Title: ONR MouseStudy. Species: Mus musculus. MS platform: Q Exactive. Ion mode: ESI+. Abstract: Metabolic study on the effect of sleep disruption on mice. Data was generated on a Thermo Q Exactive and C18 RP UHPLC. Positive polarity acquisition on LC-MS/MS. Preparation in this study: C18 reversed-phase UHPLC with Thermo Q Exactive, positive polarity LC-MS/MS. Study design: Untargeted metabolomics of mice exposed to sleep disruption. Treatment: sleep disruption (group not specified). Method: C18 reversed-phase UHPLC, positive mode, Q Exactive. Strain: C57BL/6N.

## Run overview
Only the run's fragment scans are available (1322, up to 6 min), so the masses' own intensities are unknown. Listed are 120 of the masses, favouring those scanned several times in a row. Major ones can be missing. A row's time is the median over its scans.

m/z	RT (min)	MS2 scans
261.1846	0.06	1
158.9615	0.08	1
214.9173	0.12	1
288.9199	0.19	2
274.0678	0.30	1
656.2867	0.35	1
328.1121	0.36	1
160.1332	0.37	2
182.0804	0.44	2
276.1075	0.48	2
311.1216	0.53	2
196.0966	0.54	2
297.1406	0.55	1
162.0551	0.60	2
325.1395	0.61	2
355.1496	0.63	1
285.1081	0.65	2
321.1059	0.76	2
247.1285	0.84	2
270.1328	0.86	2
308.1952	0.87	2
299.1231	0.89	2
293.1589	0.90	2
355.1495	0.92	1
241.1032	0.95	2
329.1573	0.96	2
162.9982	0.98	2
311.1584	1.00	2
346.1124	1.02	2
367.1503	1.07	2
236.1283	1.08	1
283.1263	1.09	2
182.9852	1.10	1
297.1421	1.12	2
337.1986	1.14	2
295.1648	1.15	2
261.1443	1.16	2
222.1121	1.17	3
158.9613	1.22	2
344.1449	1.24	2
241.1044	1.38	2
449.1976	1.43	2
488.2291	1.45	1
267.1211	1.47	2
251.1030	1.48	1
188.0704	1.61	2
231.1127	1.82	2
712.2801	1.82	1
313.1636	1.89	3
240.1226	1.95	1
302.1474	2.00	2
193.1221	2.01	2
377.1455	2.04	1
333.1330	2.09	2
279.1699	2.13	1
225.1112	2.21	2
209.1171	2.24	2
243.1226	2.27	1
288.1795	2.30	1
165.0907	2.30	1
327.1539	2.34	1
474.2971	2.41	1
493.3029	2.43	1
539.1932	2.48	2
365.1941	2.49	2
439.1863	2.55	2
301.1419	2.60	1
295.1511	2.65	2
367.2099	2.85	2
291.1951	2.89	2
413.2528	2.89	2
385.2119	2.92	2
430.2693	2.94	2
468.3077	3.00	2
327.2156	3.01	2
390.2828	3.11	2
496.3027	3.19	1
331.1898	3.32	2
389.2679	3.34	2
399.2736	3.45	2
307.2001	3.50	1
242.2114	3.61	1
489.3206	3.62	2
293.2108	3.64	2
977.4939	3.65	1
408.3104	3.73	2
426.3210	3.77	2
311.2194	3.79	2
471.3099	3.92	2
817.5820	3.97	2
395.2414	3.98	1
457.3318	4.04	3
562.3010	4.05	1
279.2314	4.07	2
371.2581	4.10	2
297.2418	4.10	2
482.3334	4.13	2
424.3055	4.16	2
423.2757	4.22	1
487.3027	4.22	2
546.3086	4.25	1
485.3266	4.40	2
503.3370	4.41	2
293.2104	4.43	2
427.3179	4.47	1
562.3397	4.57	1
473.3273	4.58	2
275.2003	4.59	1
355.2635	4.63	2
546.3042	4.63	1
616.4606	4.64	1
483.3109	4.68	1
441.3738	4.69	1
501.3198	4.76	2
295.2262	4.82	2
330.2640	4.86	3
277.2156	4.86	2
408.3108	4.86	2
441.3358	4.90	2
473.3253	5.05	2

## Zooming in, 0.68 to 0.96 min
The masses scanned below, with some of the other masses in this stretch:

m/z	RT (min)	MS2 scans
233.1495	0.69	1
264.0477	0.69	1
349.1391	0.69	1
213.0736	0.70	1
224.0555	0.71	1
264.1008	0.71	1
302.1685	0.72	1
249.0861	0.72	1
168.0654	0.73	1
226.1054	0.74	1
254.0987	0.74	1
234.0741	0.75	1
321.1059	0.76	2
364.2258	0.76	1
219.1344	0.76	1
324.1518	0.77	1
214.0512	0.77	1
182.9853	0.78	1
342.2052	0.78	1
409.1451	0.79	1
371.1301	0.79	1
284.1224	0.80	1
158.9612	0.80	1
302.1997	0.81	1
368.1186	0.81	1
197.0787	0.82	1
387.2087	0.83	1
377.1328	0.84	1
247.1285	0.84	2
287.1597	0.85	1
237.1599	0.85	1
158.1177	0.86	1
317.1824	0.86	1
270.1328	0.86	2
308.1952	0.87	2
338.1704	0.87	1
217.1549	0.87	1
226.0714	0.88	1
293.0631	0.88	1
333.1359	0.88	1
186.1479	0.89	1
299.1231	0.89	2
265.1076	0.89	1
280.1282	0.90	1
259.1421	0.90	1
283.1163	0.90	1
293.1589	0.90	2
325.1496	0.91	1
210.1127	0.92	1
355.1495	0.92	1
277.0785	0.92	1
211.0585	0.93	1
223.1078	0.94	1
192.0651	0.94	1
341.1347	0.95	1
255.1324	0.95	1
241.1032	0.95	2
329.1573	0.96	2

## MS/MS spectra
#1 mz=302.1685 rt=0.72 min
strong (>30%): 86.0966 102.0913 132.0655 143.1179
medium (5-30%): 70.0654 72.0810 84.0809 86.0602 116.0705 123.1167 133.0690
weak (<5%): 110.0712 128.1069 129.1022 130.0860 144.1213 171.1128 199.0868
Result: Small ions: 132.0655 C5H10NO3+, 123.1167 C9H15+, 116.0705 C5H10NO2+, 86.0966 C5H12N+, 86.0602 C4H8NO+, 84.0809 C5H10N+, 72.0810 C4H10N+, 70.0654 C4H8N+. Possible markers: 86.0966 (leucine or isoleucine immonium). No formula scored well. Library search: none.

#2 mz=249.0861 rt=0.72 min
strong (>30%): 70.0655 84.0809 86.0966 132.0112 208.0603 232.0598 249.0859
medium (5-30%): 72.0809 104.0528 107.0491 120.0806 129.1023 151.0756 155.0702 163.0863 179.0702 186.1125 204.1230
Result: Ion formula probably C12H13N2O4+.

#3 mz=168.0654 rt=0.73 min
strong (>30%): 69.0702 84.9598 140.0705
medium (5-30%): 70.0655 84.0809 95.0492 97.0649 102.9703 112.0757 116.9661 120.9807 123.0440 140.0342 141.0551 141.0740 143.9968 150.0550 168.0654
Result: Composition C8H10NO3+; not identified further. Confidence 0.99.
Assigned peaks:
69.0702 C5H9+ (C3HNO3 lost)
70.0655 C4H8N+ (C4H2O3 lost)
84.0809 C5H10N+ (C3O3 lost)
95.0492 C6H7O+ (C2H3NO2 lost)
97.0649 C6H9O+ (C2HNO2 lost)
112.0757 C6H10NO+ (C2O2 lost)
123.0440 C7H7O2+ (CH3NO lost)
140.0342 C6H6NO3+ (C2H4 lost)
140.0705 C7H10NO2+ (CO lost)
141.0551 C7H9O3+ (HCN lost)
150.0550 C8H8NO2+ (H2O lost)
168.0654 C8H10NO3+ precursor

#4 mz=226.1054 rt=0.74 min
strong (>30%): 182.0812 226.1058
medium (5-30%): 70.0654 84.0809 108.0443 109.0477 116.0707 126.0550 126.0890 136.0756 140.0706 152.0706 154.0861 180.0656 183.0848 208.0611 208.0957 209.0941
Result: Likely formula C9H17NO4 ([M+Na]+, ion C9H17NNaO4+). Another ion of the same compound would help confirm this. Confidence 0.80.
Assigned peaks:
70.0654 C4H8N+
84.0809 C5H10N+
108.0443 C6H6NO+
116.0707 C5H10NO2+
126.0550 C6H8NO2+
126.0890 C5H13NNaO+
136.0756 C8H10NO+
140.0706 C7H10NO2+
152.0706 C8H10NO2+
154.0861 C8H12NO2+
208.0957 C9H15NNaO3+ (H2O lost)
226.1058 C9H17NNaO4+ precursor

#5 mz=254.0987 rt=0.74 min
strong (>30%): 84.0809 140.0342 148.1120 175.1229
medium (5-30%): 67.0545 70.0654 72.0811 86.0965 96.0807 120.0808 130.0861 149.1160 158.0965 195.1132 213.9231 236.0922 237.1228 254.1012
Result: Small ions: 96.0807 C6H10N+, 86.0965 C5H12N+, 84.0809 C5H10N+, 72.0811 C4H10N+, 70.0654 C4H8N+, 67.0545 C5H7+. Possible markers: 84.0809 (lysine or pipecolate immonium), 70.0654 (proline immonium). No formula scored well. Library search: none.

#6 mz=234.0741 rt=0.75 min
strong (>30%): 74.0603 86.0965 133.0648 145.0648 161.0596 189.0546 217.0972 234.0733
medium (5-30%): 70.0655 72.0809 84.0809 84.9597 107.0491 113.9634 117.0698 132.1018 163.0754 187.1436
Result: Ion formula probably C10H13NNaO4+. Another ion of the same compound would help confirm this. Confidence 0.61.
Assigned peaks:
70.0655 C4H8N+
72.0809 C4H10N+
74.0603 C3H8NO+
84.0809 C5H10N+
107.0491 C7H7O+
117.0698 C9H9+
133.0648 C9H9O+
145.0648 C10H9O+
161.0596 C10H9O2+
163.0754 C10H11O2+ (H2NNaO2 lost)
234.0733 C10H13NNaO4+ precursor

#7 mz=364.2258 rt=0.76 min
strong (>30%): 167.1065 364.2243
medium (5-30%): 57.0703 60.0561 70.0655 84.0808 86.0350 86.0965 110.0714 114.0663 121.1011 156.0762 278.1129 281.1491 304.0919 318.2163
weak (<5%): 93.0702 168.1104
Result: Small ions: 156.0762 C6H10N3O2+, 93.0702 C7H9+, 86.0965 C5H12N+, 84.0808 C5H10N+, 70.0655 C4H8N+, 57.0703 C4H9+. Possible markers: 86.0965 (leucine or isoleucine immonium), 84.0808 (lysine or pipecolate immonium), 70.0655 (proline immonium). No formula scored well. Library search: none.

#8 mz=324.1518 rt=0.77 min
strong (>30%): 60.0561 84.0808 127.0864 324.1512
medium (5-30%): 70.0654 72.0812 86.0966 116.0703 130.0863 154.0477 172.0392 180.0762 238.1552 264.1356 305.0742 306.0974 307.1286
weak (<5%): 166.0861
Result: Small ions: 116.0703 C5H10NO2+, 86.0966 C5H12N+, 84.0808 C5H10N+, 72.0812 C4H10N+, 70.0654 C4H8N+. Possible markers: 84.0808 (lysine or pipecolate immonium), 70.0654 (proline immonium). Candidate ion formulas, none certain: C13H23N3NaO5+, score 0.22. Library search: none.

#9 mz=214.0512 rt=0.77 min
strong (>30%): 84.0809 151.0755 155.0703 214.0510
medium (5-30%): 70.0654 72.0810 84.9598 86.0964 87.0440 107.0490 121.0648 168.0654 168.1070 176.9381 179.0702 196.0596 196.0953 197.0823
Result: Ion formula probably C7H13NNaO3S+. Another ion of the same compound would help confirm this.

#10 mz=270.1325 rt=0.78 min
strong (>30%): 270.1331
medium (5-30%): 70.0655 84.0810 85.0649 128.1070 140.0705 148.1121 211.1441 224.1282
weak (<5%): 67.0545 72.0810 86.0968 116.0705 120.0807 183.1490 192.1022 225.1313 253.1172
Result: Ion formula probably C13H20NO5+. Another ion of the same compound would help confirm this. Confidence 0.86.
Assigned peaks:
67.0545 C5H7+
70.0655 C4H8N+
72.0810 C4H10N+
84.0810 C5H10N+
85.0649 C5H9O+
86.0968 C5H12N+
116.0705 C5H10NO2+
120.0807 C8H10N+
128.1070 C7H14NO+
140.0705 C7H10NO2+
148.1121 C10H14N+
192.1022 C11H14NO2+ (C2H6O3 lost)
224.1282 C12H18NO3+ (CH2O2 lost)
270.1331 C13H20NO5+ precursor

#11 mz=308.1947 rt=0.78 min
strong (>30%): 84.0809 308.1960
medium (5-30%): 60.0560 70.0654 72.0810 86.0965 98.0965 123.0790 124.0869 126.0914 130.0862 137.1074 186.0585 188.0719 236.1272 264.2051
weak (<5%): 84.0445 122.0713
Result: Ion formula probably C16H26N3O3+. This spectrum alone may not be enough to confirm it. Confidence 0.55.
Assigned peaks:
70.0654 C4H8N+
72.0810 C4H10N+
84.0445 C4H6NO+
84.0809 C5H10N+
86.0965 C5H12N+
98.0965 C6H12N+
122.0713 C6H8N3+
123.0790 C6H9N3+•
124.0869 C6H10N3+
126.0914 C7H12NO+
130.0862 C6H12NO2+
137.1074 C8H13N2+
236.1272 C13H18NO3+ (C3H8N2 lost)
308.1960 C16H26N3O3+ precursor

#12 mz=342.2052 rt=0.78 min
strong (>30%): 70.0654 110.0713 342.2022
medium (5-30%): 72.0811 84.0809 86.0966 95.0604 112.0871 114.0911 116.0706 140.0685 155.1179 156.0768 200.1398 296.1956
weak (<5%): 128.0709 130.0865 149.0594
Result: Small ions: 130.0865 C6H12NO2+, 128.0709 C6H10NO2+, 116.0706 C5H10NO2+, 95.0604 C5H7N2+, 86.0966 C5H12N+, 84.0809 C5H10N+, 72.0811 C4H10N+, 70.0654 C4H8N+. Possible markers: 86.0966 (leucine or isoleucine immonium), 84.0809 (lysine or pipecolate immonium), 70.0654 (proline immonium). No formula scored well. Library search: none.

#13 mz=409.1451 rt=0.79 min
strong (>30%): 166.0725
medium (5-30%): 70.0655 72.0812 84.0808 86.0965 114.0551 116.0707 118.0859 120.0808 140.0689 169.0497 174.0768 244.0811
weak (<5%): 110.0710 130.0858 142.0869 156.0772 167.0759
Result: Small ions: 120.0808 C8H10N+, 118.0859 C5H12NO2+, 116.0707 C5H10NO2+, 114.0551 C5H8NO2+, 86.0965 C5H12N+, 84.0808 C5H10N+, 72.0812 C4H10N+, 70.0655 C4H8N+. Possible markers: 120.0808 (phenylalanine immonium), 86.0965 (leucine or isoleucine immonium), 84.0808 (lysine or pipecolate immonium). No formula scored well. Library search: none.

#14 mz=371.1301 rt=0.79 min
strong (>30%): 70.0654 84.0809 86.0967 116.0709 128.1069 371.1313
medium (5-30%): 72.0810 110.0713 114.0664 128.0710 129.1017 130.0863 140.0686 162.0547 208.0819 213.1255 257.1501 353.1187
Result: Losses from the precursor: H2O to 353.1187. Small ions: 128.0710 C6H10NO2+, 116.0709 C5H10NO2+, 86.0967 C5H12N+, 84.0809 C5H10N+, 72.0810 C4H10N+, 70.0654 C4H8N+. Possible markers: 86.0967 (leucine or isoleucine immonium), 84.0809 (lysine or pipecolate immonium), 70.0654 (proline immonium). No formula scored well. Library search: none.

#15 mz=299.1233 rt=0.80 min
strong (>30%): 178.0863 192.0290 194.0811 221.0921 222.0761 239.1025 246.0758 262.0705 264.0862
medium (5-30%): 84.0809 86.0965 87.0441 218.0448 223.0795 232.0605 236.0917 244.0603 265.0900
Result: Composition C13H19N2O6+; not identified further. Confidence 0.94.
Assigned peaks:
84.0809 C5H10N+
86.0965 C5H12N+
87.0441 C4H7O2+
178.0863 C10H12NO2+
194.0811 C10H12NO3+
218.0448 C11H8NO4+
221.0921 C11H13N2O3+ (C2H6O3 lost)
222.0761 C11H12NO4+ (C2H7NO2 lost)
232.0605 C12H10NO4+
236.0917 C12H14NO4+ (CH5NO2 lost)
239.1025 C11H15N2O4+ (C2H4O2 lost)
246.0758 C13H12NO4+ (2 H2O + NH3 lost)
264.0862 C13H14NO5+ (H2O + NH3 lost)

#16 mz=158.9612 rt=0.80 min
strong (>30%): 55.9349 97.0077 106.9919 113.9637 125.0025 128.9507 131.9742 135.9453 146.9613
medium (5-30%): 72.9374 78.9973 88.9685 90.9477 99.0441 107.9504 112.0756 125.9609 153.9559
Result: Reads as inorganic or metal-containing ion. Confidence 0.80.

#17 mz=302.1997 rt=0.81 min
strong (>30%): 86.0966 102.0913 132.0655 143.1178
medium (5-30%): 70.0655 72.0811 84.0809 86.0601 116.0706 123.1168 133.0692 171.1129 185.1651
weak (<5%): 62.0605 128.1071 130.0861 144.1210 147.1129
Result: Small ions: 123.1168 C9H15+, 86.0966 C5H12N+, 86.0601 C4H8NO+, 84.0809 C5H10N+, 72.0811 C4H10N+, 70.0655 C4H8N+. Possible markers: 86.0966 (leucine or isoleucine immonium). No formula scored well. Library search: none.

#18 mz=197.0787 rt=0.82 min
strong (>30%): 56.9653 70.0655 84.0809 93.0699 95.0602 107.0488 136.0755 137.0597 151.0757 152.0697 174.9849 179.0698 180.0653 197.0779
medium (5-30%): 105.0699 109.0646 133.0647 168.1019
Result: Small ions: 95.0602 C5H7N2+. No formula scored well. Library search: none.

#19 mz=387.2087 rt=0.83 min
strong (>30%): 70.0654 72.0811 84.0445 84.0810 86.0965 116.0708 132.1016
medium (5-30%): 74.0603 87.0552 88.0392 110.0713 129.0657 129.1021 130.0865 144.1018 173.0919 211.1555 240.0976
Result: Small ions: 173.0919 C7H13N2O3+, 130.0865 C6H12NO2+, 129.0657 C5H9N2O2+, 116.0708 C5H10NO2+, 88.0392 C3H6NO2+, 87.0552 C3H7N2O+, 86.0965 C5H12N+, 84.0810 C5H10N+, 84.0445 C4H6NO+, 74.0603 C3H8NO+, 72.0811 C4H10N+, 70.0654 C4H8N+. Possible markers: 86.0965 (leucine or isoleucine immonium), 84.0810 (lysine or pipecolate immonium), 84.0445 (glutamate or glutamine fragment). No formula scored well. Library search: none.

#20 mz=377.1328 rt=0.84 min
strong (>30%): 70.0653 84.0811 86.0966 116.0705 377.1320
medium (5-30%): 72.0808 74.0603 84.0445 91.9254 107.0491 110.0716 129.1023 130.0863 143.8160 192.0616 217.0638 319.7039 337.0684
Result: Ion formula probably C16H22N2NaO7+. Another ion of the same compound would help confirm this. Confidence 0.62.
Assigned peaks:
70.0653 C4H8N+
72.0808 C4H10N+
74.0603 C3H8NO+
84.0445 C4H6NO+
84.0811 C5H10N+
86.0966 C5H12N+
107.0491 C7H7O+
116.0705 C5H10NO2+
129.1023 C6H13N2O+
130.0863 C6H12NO2+
377.1320 C16H22N2NaO7+ precursor

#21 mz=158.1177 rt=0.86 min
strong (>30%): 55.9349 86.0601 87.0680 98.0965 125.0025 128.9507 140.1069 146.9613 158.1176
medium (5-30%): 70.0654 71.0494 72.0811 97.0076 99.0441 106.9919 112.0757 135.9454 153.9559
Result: Composition C8H16NO2+; not identified further. May be an in-source fragment. Confidence 0.99.
Assigned peaks:
70.0654 C4H8N+ (C4H8O2 lost)
71.0494 C4H7O+ (C4H9NO lost)
72.0811 C4H10N+ (C4H6O2 lost)
86.0601 C4H8NO+ (C4H8O lost)
98.0965 C6H12N+ (C2H4O2 lost)
99.0441 C5H7O2+ (C3H9N lost)
112.0757 C6H10NO+ (C2H6O lost)
140.1069 C8H14NO+ (H2O lost)
158.1176 C8H16NO2+ precursor

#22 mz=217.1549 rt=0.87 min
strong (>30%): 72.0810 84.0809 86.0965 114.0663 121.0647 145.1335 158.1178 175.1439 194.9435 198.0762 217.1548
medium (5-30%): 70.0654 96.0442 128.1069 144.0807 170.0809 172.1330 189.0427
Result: Likely formula C10H20N2O3 ([M+H]+, ion C10H21N2O3+). Confidence 0.80. Likely class: Carboxylic acids and derivatives.
Assigned peaks:
70.0654 C4H8N+
72.0810 C4H10N+
84.0809 C5H10N+
86.0965 C5H12N+
96.0442 C5H6NO+
121.0647 C8H9O+
128.1069 C7H14NO+ (C3H7NO2 lost)
145.1335 C7H17N2O+ (C3H4O2 lost)
158.1178 C8H16NO2+ (C2H5NO lost)
172.1330 C9H18NO2+ (CH3NO lost)
175.1439 C8H19N2O2+ (C2H2O lost)
217.1548 C10H21N2O3+ precursor
Chance of each structure for C10H20N2O3 [M+H]+:
0.11 CC(=O)NCCCCCNC(=O)C(C)O (in silico)
0.89 not listed

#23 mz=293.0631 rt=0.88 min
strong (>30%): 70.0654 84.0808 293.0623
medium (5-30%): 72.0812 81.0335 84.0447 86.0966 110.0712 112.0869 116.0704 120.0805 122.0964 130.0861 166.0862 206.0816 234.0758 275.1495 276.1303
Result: Small ions: 116.0704 C5H10NO2+, 86.0966 C5H12N+, 84.0808 C5H10N+, 84.0447 C4H6NO+, 72.0812 C4H10N+, 70.0654 C4H8N+. Possible markers: 86.0966 (leucine or isoleucine immonium), 84.0808 (lysine or pipecolate immonium), 70.0654 (proline immonium). No formula scored well. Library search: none.

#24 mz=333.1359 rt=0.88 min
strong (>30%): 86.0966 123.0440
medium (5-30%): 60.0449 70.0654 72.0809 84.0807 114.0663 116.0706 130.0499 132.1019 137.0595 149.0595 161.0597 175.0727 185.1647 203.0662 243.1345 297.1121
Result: Small ions: 130.0499 C5H8NO3+, 116.0706 C5H10NO2+, 86.0966 C5H12N+, 84.0807 C5H10N+, 72.0809 C4H10N+, 70.0654 C4H8N+, 60.0449 C2H6NO+. Possible markers: 86.0966 (leucine or isoleucine immonium), 84.0807 (lysine or pipecolate immonium), 70.0654 (proline immonium). No formula scored well. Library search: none.

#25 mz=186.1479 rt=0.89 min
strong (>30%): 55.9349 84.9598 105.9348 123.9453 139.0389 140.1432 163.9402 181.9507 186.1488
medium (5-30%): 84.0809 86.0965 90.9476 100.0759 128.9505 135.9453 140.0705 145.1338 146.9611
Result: Likely formula C10H19NO2 ([M+H]+, ion C10H20NO2+). Some main peaks are unassigned, so the spectrum may be mixed.

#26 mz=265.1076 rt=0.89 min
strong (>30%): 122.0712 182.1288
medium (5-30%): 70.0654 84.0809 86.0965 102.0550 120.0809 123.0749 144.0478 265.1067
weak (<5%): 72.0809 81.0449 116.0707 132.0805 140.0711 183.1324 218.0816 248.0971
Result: Small ions: 120.0809 C8H10N+, 102.0550 C4H8NO2+, 86.0965 C5H12N+, 84.0809 C5H10N+, 70.0654 C4H8N+. Possible markers: 120.0809 (phenylalanine immonium). No formula scored well. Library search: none.

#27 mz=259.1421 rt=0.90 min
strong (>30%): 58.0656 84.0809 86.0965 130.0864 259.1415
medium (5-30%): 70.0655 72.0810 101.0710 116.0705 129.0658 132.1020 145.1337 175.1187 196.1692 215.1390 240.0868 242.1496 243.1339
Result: Likely formula C13H20N2O2 ([M+Na]+, ion C13H20N2NaO2+). Another ion of the same compound would help confirm this. Confidence 0.84.
Assigned peaks:
58.0656 C3H8N+
70.0655 C4H8N+
72.0810 C4H10N+
84.0809 C5H10N+
86.0965 C5H12N+
101.0710 C4H9N2O+
116.0705 C5H10NO2+
129.0658 C5H9N2O2+
130.0864 C6H12NO2+
132.1020 C6H14NO2+
145.1337 C7H17N2O+
259.1415 C13H20N2NaO2+ precursor

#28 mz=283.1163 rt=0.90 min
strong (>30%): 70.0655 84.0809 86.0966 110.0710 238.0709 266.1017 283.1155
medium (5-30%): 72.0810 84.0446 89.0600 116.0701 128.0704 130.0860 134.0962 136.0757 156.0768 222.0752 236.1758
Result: Small ions: 134.0962 C9H12N+, 116.0701 C5H10NO2+, 110.0710 C5H8N3+, 89.0600 C4H9O2+, 86.0966 C5H12N+, 84.0809 C5H10N+, 84.0446 C4H6NO+, 72.0810 C4H10N+, 70.0655 C4H8N+. Possible markers: 110.0710 (histidine immonium), 89.0600 (polyethylene glycol unit), 86.0966 (leucine or isoleucine immonium). No formula scored well. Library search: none.

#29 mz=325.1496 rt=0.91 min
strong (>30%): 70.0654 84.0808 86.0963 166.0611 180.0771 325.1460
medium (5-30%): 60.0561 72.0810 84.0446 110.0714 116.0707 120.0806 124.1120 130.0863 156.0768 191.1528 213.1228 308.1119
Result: Small ions: 124.1120 C8H14N+, 120.0806 C8H10N+, 116.0707 C5H10NO2+, 86.0963 C5H12N+, 84.0808 C5H10N+, 84.0446 C4H6NO+, 72.0810 C4H10N+, 70.0654 C4H8N+. Possible markers: 120.0806 (phenylalanine immonium), 86.0963 (leucine or isoleucine immonium), 84.0808 (lysine or pipecolate immonium). Candidate ion formulas, none certain: C14H21N4O5+, score 0.30. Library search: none.

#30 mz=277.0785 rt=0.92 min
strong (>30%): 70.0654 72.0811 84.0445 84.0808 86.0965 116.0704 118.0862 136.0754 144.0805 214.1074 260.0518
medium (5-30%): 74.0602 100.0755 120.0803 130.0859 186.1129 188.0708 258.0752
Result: Losses from the precursor: NH3 to 260.0518. Small ions: 120.0803 C8H10N+, 118.0862 C5H12NO2+, 116.0704 C5H10NO2+, 86.0965 C5H12N+, 84.0808 C5H10N+, 84.0445 C4H6NO+, 74.0602 C3H8NO+, 72.0811 C4H10N+, 70.0654 C4H8N+. Possible markers: 120.0803 (phenylalanine immonium), 86.0965 (leucine or isoleucine immonium), 84.0808 (lysine or pipecolate immonium). Candidate ion formulas, none certain: C11H14N2NaO5+, score 0.22; C6H18N2O8P+, score 0.19; C11H12F3N2O3+, score 0.19. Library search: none.

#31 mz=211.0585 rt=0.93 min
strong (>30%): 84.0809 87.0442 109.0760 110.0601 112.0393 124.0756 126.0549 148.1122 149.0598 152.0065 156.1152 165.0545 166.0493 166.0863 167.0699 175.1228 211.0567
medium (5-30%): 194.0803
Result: Losses from the precursor: CO2 to 167.0699, CH2O2 to 165.0545. Small ions: 87.0442 C4H7O2+. No formula scored well. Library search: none.

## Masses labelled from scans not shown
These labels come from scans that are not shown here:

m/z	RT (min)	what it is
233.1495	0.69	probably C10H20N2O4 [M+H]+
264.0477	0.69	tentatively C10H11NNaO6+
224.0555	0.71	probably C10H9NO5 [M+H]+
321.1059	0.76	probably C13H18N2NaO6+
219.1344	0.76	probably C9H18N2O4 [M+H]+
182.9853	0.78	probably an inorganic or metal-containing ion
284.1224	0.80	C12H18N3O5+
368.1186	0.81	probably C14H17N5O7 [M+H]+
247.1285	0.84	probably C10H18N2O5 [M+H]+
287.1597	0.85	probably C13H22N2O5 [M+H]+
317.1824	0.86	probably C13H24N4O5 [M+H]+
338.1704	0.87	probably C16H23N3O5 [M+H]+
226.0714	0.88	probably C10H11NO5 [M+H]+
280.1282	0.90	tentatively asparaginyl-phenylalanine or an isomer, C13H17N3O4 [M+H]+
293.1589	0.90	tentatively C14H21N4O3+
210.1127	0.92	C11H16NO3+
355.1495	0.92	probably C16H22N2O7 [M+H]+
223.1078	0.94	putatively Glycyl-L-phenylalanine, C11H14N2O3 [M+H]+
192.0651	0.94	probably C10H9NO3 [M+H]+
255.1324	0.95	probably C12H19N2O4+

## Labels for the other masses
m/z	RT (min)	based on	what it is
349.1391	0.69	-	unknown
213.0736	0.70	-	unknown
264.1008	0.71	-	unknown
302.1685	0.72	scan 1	unknown
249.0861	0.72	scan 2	tentatively C12H13N2O4+
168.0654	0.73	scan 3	C8H10NO3+
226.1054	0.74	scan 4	probably C9H17NO4 [M+Na]+
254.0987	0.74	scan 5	unknown
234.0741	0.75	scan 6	tentatively C10H13NNaO4+
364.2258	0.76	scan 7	unknown
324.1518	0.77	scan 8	unknown
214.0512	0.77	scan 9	tentatively C7H13NNaO3S+
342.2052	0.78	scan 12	unknown
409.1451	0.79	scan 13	unknown
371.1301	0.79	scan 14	unknown
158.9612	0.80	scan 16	probably an inorganic or metal-containing ion
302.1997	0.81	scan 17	unknown
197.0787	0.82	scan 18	unknown
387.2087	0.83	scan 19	unknown
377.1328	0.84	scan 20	tentatively C16H22N2NaO7+
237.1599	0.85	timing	probably [M+H]+ of the molecule that gives 259.1421 (C13H20N2O2)
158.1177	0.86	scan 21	C8H16NO2+
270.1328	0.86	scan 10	tentatively C13H20NO5+
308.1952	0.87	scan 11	tentatively C16H26N3O3+
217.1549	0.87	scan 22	probably C10H20N2O3 [M+H]+
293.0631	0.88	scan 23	unknown
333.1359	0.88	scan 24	unknown
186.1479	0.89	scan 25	probably C10H19NO2 [M+H]+ (the spectrum may be mixed)
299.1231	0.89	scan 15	C13H19N2O6+
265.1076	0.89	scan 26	unknown
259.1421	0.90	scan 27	probably C13H20N2O2 [M+Na]+
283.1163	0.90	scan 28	unknown
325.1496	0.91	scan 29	unknown
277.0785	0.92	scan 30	unknown
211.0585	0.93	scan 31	unknown
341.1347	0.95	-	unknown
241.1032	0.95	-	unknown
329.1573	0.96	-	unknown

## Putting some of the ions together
- At 0.90 min, 2 masses probably come from one molecule, C13H20N2O2: 259.1421 [M+Na]+ and 237.1599 [M+H]+.